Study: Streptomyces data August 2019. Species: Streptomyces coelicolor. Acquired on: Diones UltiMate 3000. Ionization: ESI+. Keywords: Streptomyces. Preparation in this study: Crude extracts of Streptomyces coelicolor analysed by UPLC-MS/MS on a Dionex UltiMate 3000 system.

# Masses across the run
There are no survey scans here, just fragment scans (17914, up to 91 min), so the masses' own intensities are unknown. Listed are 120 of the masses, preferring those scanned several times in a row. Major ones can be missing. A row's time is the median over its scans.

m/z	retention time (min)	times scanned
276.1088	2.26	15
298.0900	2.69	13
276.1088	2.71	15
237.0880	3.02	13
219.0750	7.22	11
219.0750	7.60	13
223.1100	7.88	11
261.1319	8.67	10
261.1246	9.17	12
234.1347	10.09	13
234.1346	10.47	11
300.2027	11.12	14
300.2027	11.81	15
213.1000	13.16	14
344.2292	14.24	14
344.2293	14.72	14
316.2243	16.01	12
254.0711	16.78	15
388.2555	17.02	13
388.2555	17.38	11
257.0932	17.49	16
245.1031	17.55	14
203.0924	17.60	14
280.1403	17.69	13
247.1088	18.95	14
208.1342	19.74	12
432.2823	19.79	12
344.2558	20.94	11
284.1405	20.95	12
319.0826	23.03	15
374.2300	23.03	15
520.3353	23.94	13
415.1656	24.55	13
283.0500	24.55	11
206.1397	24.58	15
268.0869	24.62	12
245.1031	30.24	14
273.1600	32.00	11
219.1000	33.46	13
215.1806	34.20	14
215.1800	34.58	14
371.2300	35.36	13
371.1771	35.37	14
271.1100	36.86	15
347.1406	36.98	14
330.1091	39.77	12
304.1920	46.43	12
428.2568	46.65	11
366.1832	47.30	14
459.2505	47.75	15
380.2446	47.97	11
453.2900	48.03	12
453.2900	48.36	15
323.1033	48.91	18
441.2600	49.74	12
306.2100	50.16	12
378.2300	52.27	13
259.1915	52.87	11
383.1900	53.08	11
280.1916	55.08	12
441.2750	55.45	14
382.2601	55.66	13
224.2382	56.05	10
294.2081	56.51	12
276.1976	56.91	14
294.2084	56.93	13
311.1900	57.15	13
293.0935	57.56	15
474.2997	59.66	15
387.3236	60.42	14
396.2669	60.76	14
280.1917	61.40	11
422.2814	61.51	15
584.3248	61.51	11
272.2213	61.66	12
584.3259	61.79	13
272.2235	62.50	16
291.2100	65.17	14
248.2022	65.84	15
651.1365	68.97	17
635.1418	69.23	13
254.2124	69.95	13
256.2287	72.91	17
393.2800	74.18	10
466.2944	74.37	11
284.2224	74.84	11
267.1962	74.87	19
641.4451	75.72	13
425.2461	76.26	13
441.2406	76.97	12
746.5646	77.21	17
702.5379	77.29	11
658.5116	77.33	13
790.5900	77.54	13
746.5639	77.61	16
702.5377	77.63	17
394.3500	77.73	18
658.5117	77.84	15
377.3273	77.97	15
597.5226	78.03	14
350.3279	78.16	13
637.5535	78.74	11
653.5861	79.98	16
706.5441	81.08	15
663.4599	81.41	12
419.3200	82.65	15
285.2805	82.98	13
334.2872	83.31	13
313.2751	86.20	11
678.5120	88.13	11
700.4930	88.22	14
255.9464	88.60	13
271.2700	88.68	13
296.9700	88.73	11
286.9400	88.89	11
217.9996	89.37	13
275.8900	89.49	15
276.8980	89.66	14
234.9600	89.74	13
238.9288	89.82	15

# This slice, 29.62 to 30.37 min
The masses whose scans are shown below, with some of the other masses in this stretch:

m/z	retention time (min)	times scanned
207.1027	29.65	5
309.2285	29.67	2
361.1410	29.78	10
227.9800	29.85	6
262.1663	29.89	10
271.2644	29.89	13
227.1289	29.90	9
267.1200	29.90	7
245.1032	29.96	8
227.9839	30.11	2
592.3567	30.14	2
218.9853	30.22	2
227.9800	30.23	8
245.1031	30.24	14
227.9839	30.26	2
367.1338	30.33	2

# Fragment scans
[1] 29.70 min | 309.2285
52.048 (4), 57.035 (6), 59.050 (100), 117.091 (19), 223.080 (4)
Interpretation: C15H33O6+; most likely C15H32O6 as [M+H]+. No structure assigned. Class: Organooxygen compounds.
Candidates for C15H32O6 [M+H]+, with the chance of each:
- PPG (5), CC(O)COC(C)COC(C)COC(C)COC(C)CO: 0.28
- CC(O)COCC(C)OC(C)COCC(C)OC(C)CO: 0.08
- CC(O)COC(C)COCC(C)OCC(C)OCC(C)O: 0.04
- OCCCOCCCOCCCOCCCOCCCO: 0.03
- none of these: 0.57
Peak assignments:
- 57.035 C3H5O+
- 59.050 C3H7O+
- 117.091 C6H13O2+

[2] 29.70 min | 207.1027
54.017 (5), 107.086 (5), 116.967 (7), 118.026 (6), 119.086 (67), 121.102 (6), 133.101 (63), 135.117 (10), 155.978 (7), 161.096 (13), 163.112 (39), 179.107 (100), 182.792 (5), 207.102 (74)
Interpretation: Composition C12H15O3+; not identified further.
Peak assignments:
- 107.086 C8H11+
- 119.086 C9H11+
- 121.102 C9H13+
- 133.101 C10H13+
- 135.117 C10H15+
- 161.096 C11H13O+
- 163.112 C11H15O+
- 179.107 C11H15O2+
- 207.102 C12H15O3+ (precursor)

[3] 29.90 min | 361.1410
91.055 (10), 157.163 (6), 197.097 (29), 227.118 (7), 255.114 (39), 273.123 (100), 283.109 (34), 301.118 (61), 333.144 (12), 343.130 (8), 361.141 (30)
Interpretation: C18H21N2O6+; most likely C18H20N2O6 as [M+H]+. No structure assigned.

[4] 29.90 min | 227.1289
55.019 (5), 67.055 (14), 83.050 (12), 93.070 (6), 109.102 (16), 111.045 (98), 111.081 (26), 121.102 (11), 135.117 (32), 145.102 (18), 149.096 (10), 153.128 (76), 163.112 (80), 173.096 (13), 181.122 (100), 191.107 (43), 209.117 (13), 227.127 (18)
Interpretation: Composition C12H19O4+; not identified further. May be an in-source fragment.
Peak assignments:
- 55.019 C3H3O+
- 67.055 C5H7+
- 83.050 C5H7O+
- 93.070 C7H9+
- 109.102 C8H13+
- 111.045 C6H7O2+
- 111.081 C7H11O+
- 121.102 C9H13+
- 135.117 C10H15+
- 145.102 C11H13+
- 149.096 C10H13O+
- 153.128 C10H17O+
- 163.112 C11H15O+
- 173.096 C12H13O+
- 227.127 C12H19O4+ (precursor)

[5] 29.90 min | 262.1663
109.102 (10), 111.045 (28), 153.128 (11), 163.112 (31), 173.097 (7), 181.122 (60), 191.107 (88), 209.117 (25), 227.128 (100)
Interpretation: Composition C12H24NO5+; not identified further. A better scan would help confirm this.

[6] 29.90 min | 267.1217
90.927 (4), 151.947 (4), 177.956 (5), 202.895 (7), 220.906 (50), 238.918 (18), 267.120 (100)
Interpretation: Composition C12H20NaO5+; not identified further. Another ion of the same compound would help confirm this.

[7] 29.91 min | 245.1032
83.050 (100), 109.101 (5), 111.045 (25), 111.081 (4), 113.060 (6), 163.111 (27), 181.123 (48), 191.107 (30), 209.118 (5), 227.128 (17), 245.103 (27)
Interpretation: Composition C11H17O6+; not identified further. A better scan would help confirm this.
Peak assignments:
- 83.050 C5H7O+
- 109.101 C8H13+
- 111.045 C6H7O2+
- 111.081 C7H11O+
- 113.060 C6H9O2+
- 245.103 C11H17O6+ (precursor)

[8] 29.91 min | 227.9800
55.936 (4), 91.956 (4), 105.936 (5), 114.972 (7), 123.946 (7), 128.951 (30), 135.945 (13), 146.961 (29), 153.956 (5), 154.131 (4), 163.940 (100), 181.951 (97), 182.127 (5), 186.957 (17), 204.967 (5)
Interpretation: Likely inorganic or metal-containing ion.

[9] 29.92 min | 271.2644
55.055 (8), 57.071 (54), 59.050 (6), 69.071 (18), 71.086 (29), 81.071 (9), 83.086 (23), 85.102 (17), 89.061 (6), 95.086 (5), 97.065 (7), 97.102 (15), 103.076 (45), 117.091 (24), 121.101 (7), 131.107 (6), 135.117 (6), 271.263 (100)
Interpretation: By mass alone: 117.091 C6H13O2+, 103.076 C5H11O2+, 97.102 C7H13+, 89.061 C4H9O2+, 85.102 C6H13+, 83.086 C6H11+, 71.086 C5H11+, 69.071 C5H9+.

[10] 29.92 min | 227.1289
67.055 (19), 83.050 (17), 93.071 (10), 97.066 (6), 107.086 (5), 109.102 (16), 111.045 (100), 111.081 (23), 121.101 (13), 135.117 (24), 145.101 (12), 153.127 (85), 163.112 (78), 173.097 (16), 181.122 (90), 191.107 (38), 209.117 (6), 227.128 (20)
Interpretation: C12H19O4+; most likely C12H18O4 as [M+H]+. No structure assigned.
Peak assignments:
- 67.055 C5H7+
- 83.050 C5H7O+
- 93.071 C7H9+
- 97.066 C6H9O+
- 107.086 C8H11+
- 109.102 C8H13+
- 111.045 C6H7O2+
- 111.081 C7H11O+
- 121.101 C9H13+
- 135.117 C10H15+
- 145.101 C11H13+
- 153.127 C10H17O+
- 173.097 C12H13O+
- 181.122 C11H17O2+
- 227.128 C12H19O4+ (precursor)

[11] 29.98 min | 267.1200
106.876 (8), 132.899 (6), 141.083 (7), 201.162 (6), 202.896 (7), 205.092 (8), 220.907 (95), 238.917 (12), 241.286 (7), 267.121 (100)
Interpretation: Likely inorganic or metal-containing ion.

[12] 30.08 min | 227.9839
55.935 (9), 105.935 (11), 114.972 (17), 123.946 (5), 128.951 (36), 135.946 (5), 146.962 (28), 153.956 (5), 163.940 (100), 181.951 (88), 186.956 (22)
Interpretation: Likely inorganic or metal-containing ion.

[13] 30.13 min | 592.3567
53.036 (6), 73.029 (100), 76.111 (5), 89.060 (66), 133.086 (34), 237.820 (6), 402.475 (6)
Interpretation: C25H54NO14+; most likely C25H50O14 as [M+NH4]+. No structure assigned. Class: Carboxylic acids and derivatives.
Candidates for C25H50O14 [M+NH4]+, with the chance of each:
- O=COCCOCCOCCOCCOCCOCCOCCOCCOCCOCCOCCOCCO (in silico): 0.19
- COC(=O)COCCOCCOCCOCCOCCOCCOCCOCCOCCOCCOCCO: 0.05
- O=C(O)CCOCCOCCOCCOCCOCCOCCOCCOCCOCCOCCOCCO: 0.04
- none of these: 0.72
Peak assignments:
- 73.029 C3H5O2+
- 89.060 C4H9O2+
- 133.086 C6H13O3+

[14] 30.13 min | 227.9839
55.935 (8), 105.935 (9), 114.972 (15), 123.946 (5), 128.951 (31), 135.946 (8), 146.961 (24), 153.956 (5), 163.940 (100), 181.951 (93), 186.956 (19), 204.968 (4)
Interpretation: Likely inorganic or metal-containing ion.

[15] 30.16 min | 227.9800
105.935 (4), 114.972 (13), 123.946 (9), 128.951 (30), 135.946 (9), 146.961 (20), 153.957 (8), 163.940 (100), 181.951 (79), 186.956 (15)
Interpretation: Likely inorganic or metal-containing ion.

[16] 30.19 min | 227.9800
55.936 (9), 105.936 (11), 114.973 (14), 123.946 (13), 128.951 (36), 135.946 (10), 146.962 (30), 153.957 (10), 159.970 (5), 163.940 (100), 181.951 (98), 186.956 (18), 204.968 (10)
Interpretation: Likely inorganic or metal-containing ion.

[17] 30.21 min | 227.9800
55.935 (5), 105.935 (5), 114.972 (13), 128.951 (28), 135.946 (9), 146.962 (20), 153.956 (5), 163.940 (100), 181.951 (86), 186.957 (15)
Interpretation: Likely inorganic or metal-containing ion.

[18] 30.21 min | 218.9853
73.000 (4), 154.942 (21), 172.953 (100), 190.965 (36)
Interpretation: Likely inorganic or metal-containing ion.

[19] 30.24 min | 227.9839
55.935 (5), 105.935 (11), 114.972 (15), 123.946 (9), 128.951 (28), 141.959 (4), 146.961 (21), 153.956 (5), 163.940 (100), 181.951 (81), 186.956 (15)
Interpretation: Likely inorganic or metal-containing ion.

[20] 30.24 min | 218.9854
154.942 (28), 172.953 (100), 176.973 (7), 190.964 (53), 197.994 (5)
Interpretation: Likely inorganic or metal-containing ion.

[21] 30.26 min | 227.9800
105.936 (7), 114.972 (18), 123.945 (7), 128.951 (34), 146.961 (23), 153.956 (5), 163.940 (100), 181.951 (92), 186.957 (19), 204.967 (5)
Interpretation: Likely inorganic or metal-containing ion.

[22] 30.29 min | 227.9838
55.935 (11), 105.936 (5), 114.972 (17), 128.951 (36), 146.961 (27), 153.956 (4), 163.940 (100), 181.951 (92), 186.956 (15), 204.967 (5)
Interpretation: Likely inorganic or metal-containing ion.

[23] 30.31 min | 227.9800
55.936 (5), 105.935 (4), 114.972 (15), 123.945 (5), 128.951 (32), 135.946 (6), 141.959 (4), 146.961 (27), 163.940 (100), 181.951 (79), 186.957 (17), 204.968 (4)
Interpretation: Likely inorganic or metal-containing ion.

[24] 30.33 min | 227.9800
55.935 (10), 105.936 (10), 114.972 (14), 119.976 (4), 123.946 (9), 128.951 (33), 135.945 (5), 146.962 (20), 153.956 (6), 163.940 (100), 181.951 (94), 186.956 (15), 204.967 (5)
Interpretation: Likely inorganic or metal-containing ion.

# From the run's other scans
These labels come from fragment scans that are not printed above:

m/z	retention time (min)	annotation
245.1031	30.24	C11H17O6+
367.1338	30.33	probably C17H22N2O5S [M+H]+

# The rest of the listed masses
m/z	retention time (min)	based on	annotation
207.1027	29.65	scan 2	C12H15O3+
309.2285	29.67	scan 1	probably C15H32O6 [M+H]+
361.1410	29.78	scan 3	probably C18H20N2O6 [M+H]+
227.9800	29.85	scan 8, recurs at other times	probably an inorganic or metal-containing ion (perhaps background, or a peak's tail)
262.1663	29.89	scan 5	probably C12H24NO5+
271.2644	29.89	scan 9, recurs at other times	unknown (perhaps background, or a peak's tail)
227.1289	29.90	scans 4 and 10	probably C12H18O4 [M+H]+
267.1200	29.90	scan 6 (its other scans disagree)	probably C12H20NaO5+
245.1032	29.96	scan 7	probably C11H17O6+
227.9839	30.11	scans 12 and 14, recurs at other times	probably an inorganic or metal-containing ion (perhaps background, or a peak's tail)
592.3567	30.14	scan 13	probably C25H50O14 [M+NH4]+, in a PEG-type series, so probably a contaminant
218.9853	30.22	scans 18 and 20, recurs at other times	probably an inorganic or metal-containing ion (perhaps background, or a peak's tail)
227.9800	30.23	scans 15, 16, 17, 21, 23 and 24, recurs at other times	probably an inorganic or metal-containing ion (perhaps background, or a peak's tail)
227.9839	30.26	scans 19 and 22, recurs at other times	probably an inorganic or metal-containing ion (perhaps background, or a peak's tail)